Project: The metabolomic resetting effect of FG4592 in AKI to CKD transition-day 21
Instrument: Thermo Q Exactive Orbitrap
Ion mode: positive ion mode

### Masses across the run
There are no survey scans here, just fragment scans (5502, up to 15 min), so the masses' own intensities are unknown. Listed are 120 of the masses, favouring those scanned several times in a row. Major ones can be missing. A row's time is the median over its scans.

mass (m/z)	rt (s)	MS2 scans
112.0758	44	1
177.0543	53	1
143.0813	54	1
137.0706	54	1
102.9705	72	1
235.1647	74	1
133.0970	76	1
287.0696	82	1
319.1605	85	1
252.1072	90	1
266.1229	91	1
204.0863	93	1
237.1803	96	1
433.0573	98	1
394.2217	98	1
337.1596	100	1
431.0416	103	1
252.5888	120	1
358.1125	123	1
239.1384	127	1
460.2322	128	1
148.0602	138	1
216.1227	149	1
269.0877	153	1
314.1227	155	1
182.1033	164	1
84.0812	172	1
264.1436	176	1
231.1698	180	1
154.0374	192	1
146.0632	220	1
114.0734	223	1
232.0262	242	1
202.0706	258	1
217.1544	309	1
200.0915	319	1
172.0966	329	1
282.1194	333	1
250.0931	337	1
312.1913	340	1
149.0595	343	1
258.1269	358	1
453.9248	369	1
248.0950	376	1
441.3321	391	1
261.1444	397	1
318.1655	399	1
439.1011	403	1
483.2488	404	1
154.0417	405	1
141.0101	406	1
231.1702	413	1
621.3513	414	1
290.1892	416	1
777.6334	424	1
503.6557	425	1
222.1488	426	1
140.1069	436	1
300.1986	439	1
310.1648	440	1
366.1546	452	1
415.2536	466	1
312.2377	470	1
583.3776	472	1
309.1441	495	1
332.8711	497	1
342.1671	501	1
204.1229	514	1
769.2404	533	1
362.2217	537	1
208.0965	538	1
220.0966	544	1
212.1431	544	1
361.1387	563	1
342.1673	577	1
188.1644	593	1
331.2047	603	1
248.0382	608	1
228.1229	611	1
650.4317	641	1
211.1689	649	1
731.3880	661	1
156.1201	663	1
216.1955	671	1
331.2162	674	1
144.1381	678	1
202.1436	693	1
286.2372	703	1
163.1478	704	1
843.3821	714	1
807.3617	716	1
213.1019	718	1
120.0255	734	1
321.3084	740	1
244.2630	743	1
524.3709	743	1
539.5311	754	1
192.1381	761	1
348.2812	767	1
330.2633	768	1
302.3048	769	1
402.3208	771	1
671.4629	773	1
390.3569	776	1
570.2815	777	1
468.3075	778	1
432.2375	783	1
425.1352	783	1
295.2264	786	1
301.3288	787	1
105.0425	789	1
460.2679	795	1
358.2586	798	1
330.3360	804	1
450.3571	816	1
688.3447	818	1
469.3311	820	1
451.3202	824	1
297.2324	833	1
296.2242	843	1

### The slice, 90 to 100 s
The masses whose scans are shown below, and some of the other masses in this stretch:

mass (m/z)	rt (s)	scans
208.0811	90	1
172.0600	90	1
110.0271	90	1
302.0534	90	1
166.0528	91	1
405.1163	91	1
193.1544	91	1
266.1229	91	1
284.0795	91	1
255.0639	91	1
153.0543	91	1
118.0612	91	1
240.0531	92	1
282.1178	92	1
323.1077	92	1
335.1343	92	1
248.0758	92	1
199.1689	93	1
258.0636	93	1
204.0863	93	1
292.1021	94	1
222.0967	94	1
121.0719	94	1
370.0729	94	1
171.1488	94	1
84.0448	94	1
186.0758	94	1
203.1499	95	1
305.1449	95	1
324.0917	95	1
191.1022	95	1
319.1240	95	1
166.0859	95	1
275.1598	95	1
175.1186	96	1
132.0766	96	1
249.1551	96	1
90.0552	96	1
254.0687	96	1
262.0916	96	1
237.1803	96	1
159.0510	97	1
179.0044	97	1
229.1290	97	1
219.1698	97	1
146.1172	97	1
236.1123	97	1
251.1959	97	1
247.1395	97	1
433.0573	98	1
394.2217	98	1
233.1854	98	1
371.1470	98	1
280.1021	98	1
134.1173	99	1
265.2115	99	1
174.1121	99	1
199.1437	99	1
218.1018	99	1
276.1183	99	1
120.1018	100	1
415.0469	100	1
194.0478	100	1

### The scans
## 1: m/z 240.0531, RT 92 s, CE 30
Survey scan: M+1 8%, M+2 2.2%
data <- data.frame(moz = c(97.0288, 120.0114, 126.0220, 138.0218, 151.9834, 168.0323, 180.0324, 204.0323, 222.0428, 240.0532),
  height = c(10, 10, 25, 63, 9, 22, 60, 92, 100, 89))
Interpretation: Composition C7H14NO6S+; not identified further.
Peak formulas, by exact mass: 97.0288 = C5H5O2+; 120.0114 = C3H6NO2S+; 126.0220 = C2H8NO3S+; 138.0218 = C3H8NO3S+; 168.0323 = C4H10NO4S+ (C3H4O2 lost); 180.0324 = C5H10NO4S+ (C2H4O2 lost); 204.0323 = C7H10NO4S+ (2 H2O lost); 222.0428 = C7H12NO5S+ (H2O lost); 240.0532 = precursor
Structure candidates for C7H15NO7S [M+H-H2O]+, most likely first: O=CC(O)C(O)C(O)CNCCS(=O)(=O)O (in silico) 0.22; not listed 0.78

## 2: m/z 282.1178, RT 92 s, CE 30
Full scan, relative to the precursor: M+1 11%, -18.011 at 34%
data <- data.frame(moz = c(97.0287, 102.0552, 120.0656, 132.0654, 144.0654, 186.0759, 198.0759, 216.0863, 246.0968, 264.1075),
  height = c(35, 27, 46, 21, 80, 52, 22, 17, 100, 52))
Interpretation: Likely formula C10H19NO8 ([M+H]+, ion C10H20NO8+).
Peak formulas, by exact mass: 97.0287 = C5H5O2+; 102.0552 = C4H8NO2+; 120.0656 = C4H10NO3+; 132.0654 = C5H10NO3+; 144.0654 = C6H10NO3+; 186.0759 = C8H12NO4+; 198.0759 = C9H12NO4+; 216.0863 = C9H14NO5+; 246.0968 = C10H16NO6+ (2 H2O lost); 264.1075 = C10H18NO7+ (H2O lost)
Structure candidates for C10H19NO8 [M+H]+, most likely first: CC(O)C(NCC1(O)OCC(O)C(O)C1O)C(=O)O 0.09; CC(O)C(NCC(=O)C(O)C(O)C(O)CO)C(=O)O 0.06; CC(O)C(NC(C=O)C(O)C(O)C(O)CO)C(=O)O (in silico) 0.06; N-(1-Deoxy-1-fructosyl)threonine, CC(O)C(NCC1(O)OC(CO)C(O)C1O)C(=O)O 0.04; not listed 0.75

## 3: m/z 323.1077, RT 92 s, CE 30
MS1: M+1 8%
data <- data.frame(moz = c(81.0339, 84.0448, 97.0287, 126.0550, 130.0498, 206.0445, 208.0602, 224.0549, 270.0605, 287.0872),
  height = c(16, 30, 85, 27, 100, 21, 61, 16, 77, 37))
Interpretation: Likely formula C11H18N2O9 ([M+H]+, ion C11H19N2O9+). Likely class: Carboxylic acids and derivatives.
Peak formulas, by exact mass: 81.0339 = C5H5O+; 84.0448 = C4H6NO+; 97.0287 = C5H5O2+; 126.0550 = C6H8NO2+; 130.0498 = C5H8NO3+; 206.0445 = C10H8NO4+; 208.0602 = C10H10NO4+; 224.0549 = C10H10NO5+; 270.0605 = C11H12NO7+ (2 H2O + NH3 lost); 287.0872 = C11H15N2O7+ (2 H2O lost)

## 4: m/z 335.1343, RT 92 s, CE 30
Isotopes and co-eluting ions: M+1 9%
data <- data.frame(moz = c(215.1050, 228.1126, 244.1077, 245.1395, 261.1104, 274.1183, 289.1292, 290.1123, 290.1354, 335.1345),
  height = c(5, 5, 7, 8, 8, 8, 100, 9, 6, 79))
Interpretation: Ion formula probably C15H19N4O5+. A better scan would help confirm this.
Peak formulas, by exact mass: 228.1126 = C13H14N3O+; 244.1077 = C13H14N3O2+ (C2H5NO3 lost); 245.1395 = C13H17N4O+ (C2H2O4 lost); 274.1183 = C14H16N3O3+ (CH3NO2 lost); 289.1292 = C14H17N4O3+ (CH2O2 lost); 335.1345 = precursor

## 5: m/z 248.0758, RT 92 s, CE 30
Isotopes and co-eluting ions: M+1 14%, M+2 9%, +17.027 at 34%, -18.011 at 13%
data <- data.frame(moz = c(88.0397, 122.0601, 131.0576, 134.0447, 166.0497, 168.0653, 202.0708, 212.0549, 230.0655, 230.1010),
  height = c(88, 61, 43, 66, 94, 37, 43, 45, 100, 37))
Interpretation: Likely formula C9H13NO7 ([M+H]+, ion C9H14NO7+). Likely class: Carboxylic acids and derivatives.
Peak formulas, by exact mass: 88.0397 = C3H6NO2+; 122.0601 = C7H8NO+; 134.0447 = C4H8NO4+; 166.0497 = C8H8NO3+; 168.0653 = C8H10NO3+ (CH4O4 lost); 202.0708 = C8H12NO5+ (CH2O2 lost); 212.0549 = C9H10NO5+ (2 H2O lost); 230.0655 = C9H12NO6+ (H2O lost)

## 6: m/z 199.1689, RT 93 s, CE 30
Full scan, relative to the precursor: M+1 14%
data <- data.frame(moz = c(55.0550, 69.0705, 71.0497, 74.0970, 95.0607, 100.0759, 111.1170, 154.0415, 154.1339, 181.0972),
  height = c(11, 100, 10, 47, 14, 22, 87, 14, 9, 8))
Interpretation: Likely formula C12H22O2 ([M+H]+, ion C12H23O2+).
Peak formulas, by exact mass: 55.0550 = C4H7+; 69.0705 = C5H9+; 71.0497 = C4H7O+; 111.1170 = C8H15+ (C4H8O2 lost)

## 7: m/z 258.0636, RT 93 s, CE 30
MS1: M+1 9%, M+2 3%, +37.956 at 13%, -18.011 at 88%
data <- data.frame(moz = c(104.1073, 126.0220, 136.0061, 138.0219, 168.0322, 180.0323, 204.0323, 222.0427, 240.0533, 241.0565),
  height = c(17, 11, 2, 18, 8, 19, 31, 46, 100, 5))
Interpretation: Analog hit: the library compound | O=S(=O)(O)CCNCC(O)C(O)CO | [M+H]+ | delta +27.9949 | +CO. Formula C7H15NO7S, [M+H]+. The link is tentative.
Peak formulas, by exact mass: 126.0220 = C2H8NO3S+; 136.0061 = C3H6NO3S+; 138.0219 = C3H8NO3S+; 168.0322 = C4H10NO4S+ (C3H6O3 lost); 180.0323 = C5H10NO4S+ (C2H6O3 lost); 204.0323 = C7H10NO4S+ (3 H2O lost); 222.0427 = C7H12NO5S+ (2 H2O lost); 240.0533 = C7H14NO6S+ (H2O lost)

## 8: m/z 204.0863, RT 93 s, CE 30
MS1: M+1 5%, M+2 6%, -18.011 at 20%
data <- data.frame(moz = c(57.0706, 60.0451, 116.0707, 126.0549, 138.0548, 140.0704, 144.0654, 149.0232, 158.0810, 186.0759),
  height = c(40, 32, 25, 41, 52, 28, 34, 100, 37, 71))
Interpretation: Composition C8H14NO5+; not identified further.
Peak formulas, by exact mass: 57.0706 = C4H9+; 60.0451 = C2H6NO+; 116.0707 = C5H10NO2+ (C3H4O3 lost); 126.0549 = C6H8NO2+ (C2H6O3 lost); 138.0548 = C7H8NO2+; 140.0704 = C7H10NO2+ (CH2O2 + H2O lost); 144.0654 = C6H10NO3+ (C2H4O2 lost); 158.0810 = C7H12NO3+ (CH2O2 lost); 186.0759 = C8H12NO4+ (H2O lost)

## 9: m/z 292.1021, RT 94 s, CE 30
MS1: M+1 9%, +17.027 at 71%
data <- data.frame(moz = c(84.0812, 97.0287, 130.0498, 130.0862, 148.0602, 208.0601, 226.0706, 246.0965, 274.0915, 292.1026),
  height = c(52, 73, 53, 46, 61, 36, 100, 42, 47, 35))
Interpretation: Composition C11H18NO8+; not identified further. Likely class: Carboxylic acids and derivatives.
Peak formulas, by exact mass: 84.0812 = C5H10N+; 97.0287 = C5H5O2+; 130.0498 = C5H8NO3+; 130.0862 = C6H12NO2+; 148.0602 = C5H10NO4+; 208.0601 = C10H10NO4+; 226.0706 = C10H12NO5+; 292.1026 = precursor

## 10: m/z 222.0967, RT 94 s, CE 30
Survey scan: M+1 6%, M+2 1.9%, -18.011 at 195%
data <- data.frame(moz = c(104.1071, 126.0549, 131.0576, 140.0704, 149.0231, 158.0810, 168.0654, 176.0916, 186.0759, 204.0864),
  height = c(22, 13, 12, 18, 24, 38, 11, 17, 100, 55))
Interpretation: Composition C8H16NO6+; not identified further.
Peak formulas, by exact mass: 104.1071 = C5H14NO+; 126.0549 = C6H8NO2+; 140.0704 = C7H10NO2+; 158.0810 = C7H12NO3+ (CH2O2 + H2O lost); 168.0654 = C8H10NO3+ (3 H2O lost); 176.0916 = C7H14NO4+ (CH2O2 lost); 186.0759 = C8H12NO4+ (2 H2O lost); 204.0864 = C8H14NO5+ (H2O lost)

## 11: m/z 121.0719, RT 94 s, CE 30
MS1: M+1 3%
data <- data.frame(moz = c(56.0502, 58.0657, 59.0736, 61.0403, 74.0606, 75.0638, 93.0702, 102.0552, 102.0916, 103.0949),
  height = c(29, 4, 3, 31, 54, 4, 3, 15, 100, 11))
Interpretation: Ion formula probably C2H9N4O2+. This spectrum alone may not be enough to confirm it.

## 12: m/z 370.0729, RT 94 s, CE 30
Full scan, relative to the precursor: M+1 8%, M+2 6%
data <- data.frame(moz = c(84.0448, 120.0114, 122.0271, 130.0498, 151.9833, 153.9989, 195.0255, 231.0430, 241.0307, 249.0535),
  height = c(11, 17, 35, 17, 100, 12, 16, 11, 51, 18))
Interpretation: [M+H]+ of C11H19N3O7S2; best candidate, uncertain: NC(CCC(=O)NC(CSSCC(N)C(=O)O)C(=O)O)C(=O)O.
Peak formulas, by exact mass: 84.0448 = C4H6NO+; 120.0114 = C3H6NO2S+; 122.0271 = C3H8NO2S+; 130.0498 = C5H8NO3+; 231.0430 = C8H11N2O4S+; 241.0307 = C6H13N2O4S2+; 249.0535 = C8H13N2O5S+
Structure candidates for C11H19N3O7S2 [M+H]+, most likely first: NC(CCC(=O)NC(CSSCC(N)C(=O)O)C(=O)O)C(=O)O 0.60; not listed 0.40

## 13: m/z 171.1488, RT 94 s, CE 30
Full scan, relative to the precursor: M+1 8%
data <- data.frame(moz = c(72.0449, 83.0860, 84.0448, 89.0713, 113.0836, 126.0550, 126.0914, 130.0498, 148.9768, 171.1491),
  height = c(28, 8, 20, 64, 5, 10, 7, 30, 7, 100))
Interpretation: Likely formula C9H18N2O ([M+H]+, ion C9H19N2O+).
Peak formulas, by exact mass: 72.0449 = C3H6NO+ (C6H13N lost); 83.0860 = C6H11+ (C3H8N2O lost); 84.0448 = C4H6NO+ (C5H13N lost); 89.0713 = C3H9N2O+ (C6H10 lost); 126.0914 = C7H12NO+ (C2H7N lost); 171.1491 = precursor
Structure candidates for C9H18N2O [M+H]+, most likely first: 3-Cyclohexyl-1,1-dimethylurea, CN(C)C(=O)NC1CCCCC1 0.14; not listed 0.86

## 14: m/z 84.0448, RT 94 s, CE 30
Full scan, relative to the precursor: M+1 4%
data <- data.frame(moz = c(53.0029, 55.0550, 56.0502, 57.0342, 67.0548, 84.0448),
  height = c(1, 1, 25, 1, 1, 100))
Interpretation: Likely formula C4H5NO ([M+H]+, ion C4H6NO+).
Peak formulas, by exact mass: 56.0502 = C3H6N+ (CO lost); 84.0448 = precursor

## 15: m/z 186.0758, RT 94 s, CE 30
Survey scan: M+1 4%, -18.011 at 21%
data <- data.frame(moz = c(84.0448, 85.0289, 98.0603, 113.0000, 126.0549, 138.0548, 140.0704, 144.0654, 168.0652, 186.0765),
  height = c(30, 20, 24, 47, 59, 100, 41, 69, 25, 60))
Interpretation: Composition C8H12NO4+; not identified further.
Peak formulas, by exact mass: 84.0448 = C4H6NO+; 85.0289 = C4H5O2+; 98.0603 = C5H8NO+ (C3H4O3 lost); 126.0549 = C6H8NO2+ (C2H4O2 lost); 138.0548 = C7H8NO2+ (CH4O2 lost); 140.0704 = C7H10NO2+ (CH2O2 lost); 144.0654 = C6H10NO3+ (C2H2O lost); 168.0652 = C8H10NO3+ (H2O lost); 186.0765 = precursor

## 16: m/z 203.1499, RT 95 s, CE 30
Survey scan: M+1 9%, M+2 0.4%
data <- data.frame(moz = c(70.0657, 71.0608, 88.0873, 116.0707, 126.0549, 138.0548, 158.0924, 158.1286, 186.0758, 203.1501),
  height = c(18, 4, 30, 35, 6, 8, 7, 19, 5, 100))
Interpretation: [M+H]+ of C8H18N4O2; best candidate, uncertain: Symmetric dimethylarginine, CN=C(NC)NCCCC(N)C(=O)O. Likely class: Carboxylic acids and derivatives.
Peak formulas, by exact mass: 70.0657 = C4H8N+; 71.0608 = C3H7N2+; 88.0873 = C3H10N3+; 116.0707 = C5H10NO2+ (C3H9N3 lost); 158.0924 = C6H12N3O2+ (C2H7N lost); 158.1286 = C7H16N3O+ (CH3NO lost); 203.1501 = precursor
Structure candidates for C8H18N4O2 [M+H]+, most likely first: Symmetric dimethylarginine, CN=C(NC)NCCCC(N)C(=O)O 0.51; N,N-dimethylarginine, [H]N=C(NCCCC(N)C(=O)O)N(C)C 0.12; not listed 0.37

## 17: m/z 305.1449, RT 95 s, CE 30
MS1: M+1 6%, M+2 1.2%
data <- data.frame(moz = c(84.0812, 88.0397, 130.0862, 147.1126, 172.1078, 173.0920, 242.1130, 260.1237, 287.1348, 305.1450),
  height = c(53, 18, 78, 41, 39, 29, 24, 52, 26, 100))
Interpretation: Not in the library, but it fragments like Argininosuccinic acid (N=C(NCCCC(N)C(=O)O)NC(CC(=O)O)C(=O)O) offset by +14.0157 = +CH2. Likely C11H20N4O6, observed as [M+H]+. The link is tentative.
Peak formulas, by exact mass: 84.0812 = C5H10N+; 88.0397 = C3H6NO2+; 130.0862 = C6H12NO2+; 147.1126 = C6H15N2O2+; 173.0920 = C7H13N2O3+; 242.1130 = C10H16N3O4+ (CH5NO2 lost); 260.1237 = C10H18N3O5+ (CH3NO lost); 287.1348 = C11H19N4O5+ (H2O lost); 305.1450 = precursor

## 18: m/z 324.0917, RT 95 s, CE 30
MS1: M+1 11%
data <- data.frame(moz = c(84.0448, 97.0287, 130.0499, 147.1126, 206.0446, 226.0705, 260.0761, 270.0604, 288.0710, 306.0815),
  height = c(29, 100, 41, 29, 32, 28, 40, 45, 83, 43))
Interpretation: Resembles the [M+H]+ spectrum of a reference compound (O=CC(NC(CCC(=O)O)C(=O)O)C(O)C(O)C(O)CO, m/z 310.1133); the precursor differs by +O -H2. So [M+H]+ of C11H17NO10. Treat the relationship as a lead only.
Peak formulas, by exact mass: 84.0448 = C4H6NO+; 97.0287 = C5H5O2+; 130.0499 = C5H8NO3+; 206.0446 = C10H8NO4+; 226.0705 = C10H12NO5+; 260.0761 = C10H14NO7+ (CH2O2 + H2O lost); 270.0604 = C11H12NO7+ (3 H2O lost); 288.0710 = C11H14NO8+ (2 H2O lost); 306.0815 = C11H16NO9+ (H2O lost)

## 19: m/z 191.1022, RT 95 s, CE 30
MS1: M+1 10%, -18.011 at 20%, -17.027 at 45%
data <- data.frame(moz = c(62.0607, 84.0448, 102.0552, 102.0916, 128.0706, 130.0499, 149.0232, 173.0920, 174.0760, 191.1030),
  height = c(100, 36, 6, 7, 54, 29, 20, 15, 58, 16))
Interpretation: [M+H]+ of C7H14N2O4; best candidate, uncertain: n5-(2-hydroxyethyl)-l-glutamine, NC(CCC(=O)NCCO)C(=O)O. Likely class: Carboxylic acids and derivatives.
Peak formulas, by exact mass: 62.0607 = C2H8NO+; 84.0448 = C4H6NO+; 102.0552 = C4H8NO2+ (C3H7NO2 lost); 102.0916 = C5H12NO+ (C2H3NO3 lost); 128.0706 = C6H10NO2+ (CH5NO2 lost); 130.0499 = C5H8NO3+ (C2H7NO lost); 173.0920 = C7H13N2O3+ (H2O lost); 174.0760 = C7H12NO4+ (NH3 lost); 191.1030 = precursor
Structure candidates for C7H14N2O4 [M+H]+, most likely first: n5-(2-hydroxyethyl)-l-glutamine, NC(CCC(=O)NCCO)C(=O)O 0.62; 2-amino-5-(2-aminoethoxy)-5-oxopentanoic acid, NCCOC(=O)CCC(N)C(=O)O 0.12; not listed 0.26

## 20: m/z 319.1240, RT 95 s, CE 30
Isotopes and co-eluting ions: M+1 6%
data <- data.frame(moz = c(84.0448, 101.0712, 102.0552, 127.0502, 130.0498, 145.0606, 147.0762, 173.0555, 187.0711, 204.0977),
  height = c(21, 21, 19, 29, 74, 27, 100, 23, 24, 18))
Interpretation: Likely formula C11H18N4O7 ([M+H]+, ion C11H19N4O7+).
Peak formulas, by exact mass: 84.0448 = C4H6NO+; 101.0712 = C4H9N2O+; 102.0552 = C4H8NO2+; 127.0502 = C5H7N2O2+; 130.0498 = C5H8NO3+; 145.0606 = C5H9N2O3+; 147.0762 = C5H11N2O3+; 173.0555 = C6H9N2O4+; 187.0711 = C7H11N2O4+; 204.0977 = C7H14N3O4+

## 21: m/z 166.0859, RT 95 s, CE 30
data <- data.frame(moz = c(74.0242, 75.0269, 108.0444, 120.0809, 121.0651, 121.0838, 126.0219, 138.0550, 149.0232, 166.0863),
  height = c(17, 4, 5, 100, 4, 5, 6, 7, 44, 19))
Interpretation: [M+H]+ of C9H11NO2, probably Phenylalanine, NC(Cc1ccccc1)C(=O)O. The spectrum may be mixed.
Peak formulas, by exact mass: 74.0242 = C2H4NO2+ (C7H8 lost); 108.0444 = C6H6NO+ (C3H6O lost); 120.0809 = C8H10N+ phenylalanine immonium; 138.0550 = C7H8NO2+ (C2H4 lost); 166.0863 = precursor
Structure candidates for C9H11NO2 [M+H]+, most likely first: Phenylalanine, NC(Cc1ccccc1)C(=O)O 0.82; not listed 0.18

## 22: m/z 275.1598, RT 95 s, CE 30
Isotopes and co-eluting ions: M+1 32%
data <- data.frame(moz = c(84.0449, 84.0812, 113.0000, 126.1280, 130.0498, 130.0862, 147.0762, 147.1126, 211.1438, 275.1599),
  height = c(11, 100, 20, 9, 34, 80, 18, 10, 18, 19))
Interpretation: Likely formula C12H22N2O5 ([M+H]+, ion C12H23N2O5+). Likely class: Carboxylic acids and derivatives.
Peak formulas, by exact mass: 84.0449 = C4H6NO+; 84.0812 = C5H10N+; 126.1280 = C8H16N+; 130.0498 = C5H8NO3+; 130.0862 = C6H12NO2+; 147.0762 = C5H11N2O3+; 147.1126 = C6H15N2O2+; 211.1438 = C11H19N2O2+ (CH2O2 + H2O lost); 275.1599 = precursor
Structure candidates for C12H22N2O5 [M+H]+, most likely first: 2-amino-6-(5-carboxypentanoylamino)hexanoic acid, NC(CCCCNC(=O)CCCCC(=O)O)C(=O)O (in silico) 0.05; 6-amino-2-(5-carboxypentanoylamino)hexanoic acid, NCCCCC(NC(=O)CCCCC(=O)O)C(=O)O (in silico) 0.05; not listed 0.90

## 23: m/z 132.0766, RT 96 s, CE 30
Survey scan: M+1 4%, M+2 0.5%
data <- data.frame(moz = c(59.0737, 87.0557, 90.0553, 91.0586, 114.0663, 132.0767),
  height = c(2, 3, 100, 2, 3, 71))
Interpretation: Composition C4H10N3O2+; not identified further. Likely class: Carboxylic acids and derivatives. Possibly formed in the source.
Peak formulas, by exact mass: 90.0553 = C3H8NO2+ (CH2N2 lost); 132.0767 = precursor

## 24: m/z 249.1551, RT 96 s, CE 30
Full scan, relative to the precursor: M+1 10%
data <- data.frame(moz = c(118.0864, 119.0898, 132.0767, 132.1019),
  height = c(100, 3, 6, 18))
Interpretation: Ion formula probably C9H21N4O4+.
Peak formulas, by exact mass: 118.0864 = C5H12NO2+; 132.0767 = C4H10N3O2+; 132.1019 = C6H14NO2+

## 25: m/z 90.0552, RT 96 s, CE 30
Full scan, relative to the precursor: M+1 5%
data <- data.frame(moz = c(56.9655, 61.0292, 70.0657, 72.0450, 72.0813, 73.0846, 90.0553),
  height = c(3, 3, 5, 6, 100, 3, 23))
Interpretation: Composition C3H8NO2+; not identified further. Some main peaks are unassigned, so the spectrum may be mixed.

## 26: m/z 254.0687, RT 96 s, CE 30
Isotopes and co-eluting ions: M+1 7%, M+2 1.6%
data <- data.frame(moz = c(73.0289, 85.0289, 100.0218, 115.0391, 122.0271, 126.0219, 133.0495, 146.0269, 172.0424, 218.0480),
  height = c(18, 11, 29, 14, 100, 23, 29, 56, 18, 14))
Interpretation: Likely formula C8H15NO6S ([M+H]+, ion C8H16NO6S+).
Peak formulas, by exact mass: 73.0289 = C3H5O2+; 85.0289 = C4H5O2+; 100.0218 = C4H6NS+; 115.0391 = C5H7O3+; 122.0271 = C3H8NO2S+; 126.0219 = C2H8NO3S+; 133.0495 = C5H9O4+; 146.0269 = C5H8NO2S+; 172.0424 = C7H10NO2S+; 218.0480 = C8H12NO4S+ (2 H2O lost)
Structure candidates for C8H15NO6S [M+H]+, most likely first: Ribose-cysteine, O=C(O)C1CSC(C(O)C(O)C(O)CO)N1 0.21; O=C(O)C(CS)NC1OCC(O)C(O)C1O 0.14; O=C(O)C(CS)NC1OC(CO)C(O)C1O 0.13; not listed 0.52

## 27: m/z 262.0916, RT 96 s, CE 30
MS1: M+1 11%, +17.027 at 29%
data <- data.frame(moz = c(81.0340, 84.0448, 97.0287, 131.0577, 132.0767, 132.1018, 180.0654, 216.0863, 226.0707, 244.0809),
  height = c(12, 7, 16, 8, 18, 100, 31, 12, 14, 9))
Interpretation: Likely formula C10H15NO7 ([M+H]+, ion C10H16NO7+). Likely class: Carboxylic acids and derivatives.
Peak formulas, by exact mass: 81.0340 = C5H5O+; 84.0448 = C4H6NO+; 97.0287 = C5H5O2+; 132.1018 = C6H14NO2+; 180.0654 = C9H10NO3+; 216.0863 = C9H14NO5+ (CH2O2 lost); 226.0707 = C10H12NO5+ (2 H2O lost)

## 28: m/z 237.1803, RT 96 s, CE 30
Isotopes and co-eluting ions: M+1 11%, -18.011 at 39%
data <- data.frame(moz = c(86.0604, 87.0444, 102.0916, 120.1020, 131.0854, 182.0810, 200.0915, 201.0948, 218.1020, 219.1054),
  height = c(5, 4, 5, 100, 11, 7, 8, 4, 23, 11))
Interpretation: Low-mass fragments fit 120.1020 C5H14NO2+. Tentative formulas, best first: C10H25N2O4+ 0.14.

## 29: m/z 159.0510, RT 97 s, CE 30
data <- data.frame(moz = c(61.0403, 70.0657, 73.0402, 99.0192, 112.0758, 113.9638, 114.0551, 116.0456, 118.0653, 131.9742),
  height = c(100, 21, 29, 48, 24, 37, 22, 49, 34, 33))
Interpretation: Likely formula C4H6N4O3 ([M+H]+, ion C4H7N4O3+). This spectrum alone may not be enough to confirm it.
Peak formulas, by exact mass: 73.0402 = C2H5N2O+ (C2H2N2O2 lost); 99.0192 = C3H3N2O2+ (CH4N2O lost); 116.0456 = C3H6N3O2+ (HNCO lost)
Structure candidates for C4H6N4O3 [M+H]+, most likely first: Allantoin, NC(=O)NC1N=C(O)N=C1O 0.41; (5-hydroxy-2-oxo-1H-imidazol-3-yl)urea, NC(=O)Nn1cc(O)[nH]c1=O 0.07; 6-amino-5-nitroso-1,3-diazinane-2,4-dione, NC1NC(=O)NC(=O)C1N=O 0.04; 1-carbamoyl-3-(methylidenecarbamoyl)urea, C=NC(=O)NC(=O)NC(N)=O 0.03; not listed 0.45

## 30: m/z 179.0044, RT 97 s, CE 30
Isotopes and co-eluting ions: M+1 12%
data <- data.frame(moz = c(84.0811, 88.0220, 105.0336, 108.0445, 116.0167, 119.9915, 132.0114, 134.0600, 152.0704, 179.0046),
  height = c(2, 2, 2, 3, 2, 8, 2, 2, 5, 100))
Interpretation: Unassigned.

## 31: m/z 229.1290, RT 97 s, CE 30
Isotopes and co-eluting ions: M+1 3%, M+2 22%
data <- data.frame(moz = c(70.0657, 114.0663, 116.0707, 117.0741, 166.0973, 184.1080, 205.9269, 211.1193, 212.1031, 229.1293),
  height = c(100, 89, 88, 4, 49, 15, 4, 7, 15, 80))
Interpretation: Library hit: N(delta)-(5-Methyl-4-oxo-2-imidazolin-2-yl)ornithine; C9H16N4O3; [M+H]+; CC1N=C(NCCCC(N)C(=O)O)NC1=O. Ambiguous: Cc1[nH]c(NCCCC(N)C(=O)O)nc1O fits too.
Peak formulas, by exact mass: 70.0657 = C4H8N+; 114.0663 = C4H8N3O+; 116.0707 = C5H10NO2+; 166.0973 = C8H12N3O+ (CH5NO2 lost); 184.1080 = C8H14N3O2+ (CH3NO lost); 211.1193 = C9H15N4O2+ (H2O lost); 212.1031 = C9H14N3O3+ (NH3 lost); 229.1293 = precursor

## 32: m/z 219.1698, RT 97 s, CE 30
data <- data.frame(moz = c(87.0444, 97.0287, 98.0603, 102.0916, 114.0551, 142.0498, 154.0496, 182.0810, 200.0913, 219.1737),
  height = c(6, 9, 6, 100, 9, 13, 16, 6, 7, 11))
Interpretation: Ion formula probably C10H23N2O3+. This spectrum alone may not be enough to confirm it.
Peak formulas, by exact mass: 87.0444 = C4H7O2+; 97.0287 = C5H5O2+; 98.0603 = C5H8NO+; 102.0916 = C5H12NO+; 114.0551 = C5H8NO2+

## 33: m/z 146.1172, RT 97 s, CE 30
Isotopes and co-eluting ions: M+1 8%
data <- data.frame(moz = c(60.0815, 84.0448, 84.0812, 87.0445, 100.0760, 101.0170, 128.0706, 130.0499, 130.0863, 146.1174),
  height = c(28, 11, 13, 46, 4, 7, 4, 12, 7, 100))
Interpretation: Composition C7H16NO2+; not identified further.
Peak formulas, by exact mass: 60.0815 = C3H10N+ (C4H6O2 lost); 84.0448 = C4H6NO+; 84.0812 = C5H10N+ (C2H6O2 lost); 87.0445 = C4H7O2+ (C3H9N lost); 100.0760 = C5H10NO+ (C2H6O lost); 130.0863 = C6H12NO2+ (CH4 lost); 146.1174 = precursor

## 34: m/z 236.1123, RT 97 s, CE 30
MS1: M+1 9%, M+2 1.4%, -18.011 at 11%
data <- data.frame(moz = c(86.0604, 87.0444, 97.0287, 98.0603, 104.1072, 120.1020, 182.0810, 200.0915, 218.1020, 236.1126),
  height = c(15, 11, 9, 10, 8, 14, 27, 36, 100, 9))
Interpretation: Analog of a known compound (CC(CO)NC(C=O)C(O)C(O)C(O)CO); mass difference -2.0157, -H2. So [M+H]+ of C9H17NO6. The formula is firmer than the structure.
Peak formulas, by exact mass: 86.0604 = C4H8NO+; 97.0287 = C5H5O2+; 98.0603 = C5H8NO+; 182.0810 = C9H12NO3+ (3 H2O lost); 200.0915 = C9H14NO4+ (2 H2O lost); 218.1020 = C9H16NO5+ (H2O lost); 236.1126 = precursor

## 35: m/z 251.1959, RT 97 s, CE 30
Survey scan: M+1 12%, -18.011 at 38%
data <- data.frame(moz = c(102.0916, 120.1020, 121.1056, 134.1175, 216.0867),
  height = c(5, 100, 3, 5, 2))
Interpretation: Ion formula probably C11H27N2O4+. This ion alone may not settle the call.
Peak formulas, by exact mass: 102.0916 = C5H12NO+; 120.1020 = C5H14NO2+; 134.1175 = C6H16NO2+

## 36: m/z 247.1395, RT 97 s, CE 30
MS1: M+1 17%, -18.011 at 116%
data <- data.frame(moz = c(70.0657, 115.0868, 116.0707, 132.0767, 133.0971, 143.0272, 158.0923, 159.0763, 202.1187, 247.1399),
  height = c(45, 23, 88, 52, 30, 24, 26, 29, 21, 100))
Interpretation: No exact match. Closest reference: Targinine, CNC(=N)NCCCC(N)C(=O)O ([M+H]+ 189.1346), shifted by +58.0055 (+C2H2O2). That gives C9H18N4O4 ([M+H]+). Treat the relationship as a lead only.
Peak formulas, by exact mass: 70.0657 = C4H8N+; 115.0868 = C5H11N2O+; 116.0707 = C5H10NO2+; 132.0767 = C4H10N3O2+; 133.0971 = C5H13N2O2+; 158.0923 = C6H12N3O2+ (C3H7NO2 lost); 202.1187 = C8H16N3O3+ (CH3NO lost); 247.1399 = precursor

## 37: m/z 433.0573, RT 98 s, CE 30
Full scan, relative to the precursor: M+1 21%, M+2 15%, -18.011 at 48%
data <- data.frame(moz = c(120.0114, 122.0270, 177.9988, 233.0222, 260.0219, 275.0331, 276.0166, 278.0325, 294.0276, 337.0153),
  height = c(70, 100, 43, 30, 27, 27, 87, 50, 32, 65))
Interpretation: Tentative formulas, best first: C14H18N4O8PS+ 0.25.

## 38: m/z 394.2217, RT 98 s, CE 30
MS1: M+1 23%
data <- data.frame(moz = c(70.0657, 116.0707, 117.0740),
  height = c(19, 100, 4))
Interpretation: Ion formula probably C21H32NO6+.
Peak formulas, by exact mass: 70.0657 = C4H8N+; 116.0707 = C5H10NO2+

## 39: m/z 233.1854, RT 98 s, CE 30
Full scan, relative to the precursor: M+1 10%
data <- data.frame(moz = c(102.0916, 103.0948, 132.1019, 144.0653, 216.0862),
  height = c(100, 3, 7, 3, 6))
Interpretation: Ion formula probably C11H25N2O3+.
Peak formulas, by exact mass: 102.0916 = C5H12NO+; 132.1019 = C6H14NO2+

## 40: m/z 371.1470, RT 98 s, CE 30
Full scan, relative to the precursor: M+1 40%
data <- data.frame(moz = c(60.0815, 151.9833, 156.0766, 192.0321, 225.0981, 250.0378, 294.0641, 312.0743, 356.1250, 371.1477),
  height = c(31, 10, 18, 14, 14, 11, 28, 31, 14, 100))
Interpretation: Losses from the precursor: C3H9N to 312.0743. Low-mass fragments fit 156.0766 C6H10N3O2+, 60.0815 C3H10N+.

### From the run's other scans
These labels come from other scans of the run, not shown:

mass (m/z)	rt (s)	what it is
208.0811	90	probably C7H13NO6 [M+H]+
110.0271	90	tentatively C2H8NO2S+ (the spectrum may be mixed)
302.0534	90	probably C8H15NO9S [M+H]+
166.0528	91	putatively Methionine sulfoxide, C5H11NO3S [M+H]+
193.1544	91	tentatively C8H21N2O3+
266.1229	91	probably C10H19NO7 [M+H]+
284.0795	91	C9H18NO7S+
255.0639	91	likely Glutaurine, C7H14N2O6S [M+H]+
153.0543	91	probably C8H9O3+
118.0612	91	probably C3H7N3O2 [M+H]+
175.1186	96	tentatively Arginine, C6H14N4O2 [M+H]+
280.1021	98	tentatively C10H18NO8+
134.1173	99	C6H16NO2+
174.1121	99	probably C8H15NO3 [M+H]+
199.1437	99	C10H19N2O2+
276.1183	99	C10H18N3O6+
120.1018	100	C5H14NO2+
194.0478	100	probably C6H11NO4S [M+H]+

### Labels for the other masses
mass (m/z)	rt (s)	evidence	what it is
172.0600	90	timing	probably [M+H-2H2O]+ of the molecule that gives 208.0811 (C7H13NO6)
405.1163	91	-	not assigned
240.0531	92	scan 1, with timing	probably [M+H-H2O]+ of the molecule that gives 258.0636 (C7H15NO7S)
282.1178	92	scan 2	probably C10H19NO8 [M+H]+
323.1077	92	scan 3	probably C11H18N2O9 [M+H]+
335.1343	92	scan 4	tentatively C15H19N4O5+
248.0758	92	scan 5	probably C9H13NO7 [M+H]+
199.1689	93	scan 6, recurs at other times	probably C12H22O2 [M+H]+ (perhaps background, or a peak's tail)
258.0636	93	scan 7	probably C7H15NO7S [M+H]+
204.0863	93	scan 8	C8H14NO5+
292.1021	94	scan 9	C11H18NO8+
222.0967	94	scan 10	C8H16NO6+
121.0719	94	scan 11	tentatively C2H9N4O2+
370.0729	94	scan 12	tentatively NC(CCC(=O)NC(CSSCC(N)C(=O)O)C(=O)O)C(=O)O, C11H19N3O7S2 [M+H]+
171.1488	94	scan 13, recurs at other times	probably C9H18N2O [M+H]+ (perhaps background, or a peak's tail)
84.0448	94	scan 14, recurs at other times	probably C4H5NO [M+H]+ (perhaps background, or a peak's tail)
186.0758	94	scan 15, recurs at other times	C8H12NO4+ (perhaps background, or a peak's tail)
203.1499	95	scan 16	tentatively Symmetric dimethylarginine, C8H18N4O2 [M+H]+
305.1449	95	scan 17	probably C11H20N4O6 [M+H]+
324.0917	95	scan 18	probably C11H17NO10 [M+H]+
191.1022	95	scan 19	tentatively n5-(2-hydroxyethyl)-l-glutamine, C7H14N2O4 [M+H]+
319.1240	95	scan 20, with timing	probably C11H18N4O7 [M+H]+, though it may just be [M+2Na-H]+ of the molecule that gives 275.1598 (C12H22N2O5)
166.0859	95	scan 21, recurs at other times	likely Phenylalanine, C9H11NO2 [M+H]+ (the spectrum may be mixed) (perhaps background, or a peak's tail)
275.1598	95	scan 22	probably C12H22N2O5 [M+H]+
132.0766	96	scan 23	C4H10N3O2+
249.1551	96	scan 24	tentatively C9H21N4O4+
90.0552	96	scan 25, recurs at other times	probably C3H8NO2+ (the spectrum may be mixed) (perhaps background, or a peak's tail)
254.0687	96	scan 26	probably C8H15NO6S [M+H]+
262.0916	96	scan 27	probably C10H15NO7 [M+H]+
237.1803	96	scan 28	not assigned
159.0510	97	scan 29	probably C4H6N4O3 [M+H]+
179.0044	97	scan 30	not assigned
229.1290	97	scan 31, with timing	putatively N(delta)-(5-Methyl-4-oxo-2-imidazolin-2-yl)ornithine or an isomer, C9H16N4O3 [M+H]+, though it may just be [M+H-H2O]+ of the molecule that gives 247.1395 (C9H18N4O4)
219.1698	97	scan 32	tentatively C10H23N2O3+
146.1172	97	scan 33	C7H16NO2+
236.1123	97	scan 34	probably C9H17NO6 [M+H]+
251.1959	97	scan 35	tentatively C11H27N2O4+
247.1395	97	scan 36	probably C9H18N4O4 [M+H]+
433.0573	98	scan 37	not assigned
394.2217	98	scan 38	tentatively C21H32NO6+
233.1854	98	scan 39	tentatively C11H25N2O3+
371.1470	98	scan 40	not assigned
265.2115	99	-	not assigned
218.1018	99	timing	probably [M+H-H2O]+ of the molecule that gives 236.1123 (C9H17NO6)
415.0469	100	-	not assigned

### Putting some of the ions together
- At 90 s, 2 masses probably come from one molecule, C7H13NO6: 208.0811 [M+H]+ and 172.0600 [M+H-2H2O]+.
- At 93 s, 2 masses probably come from one molecule, C7H15NO7S: 258.0636 [M+H]+ and 240.0531 [M+H-H2O]+.
- At 97 s, 2 masses probably come from one molecule, C9H17NO6: 236.1123 [M+H]+ and 218.1018 [M+H-H2O]+.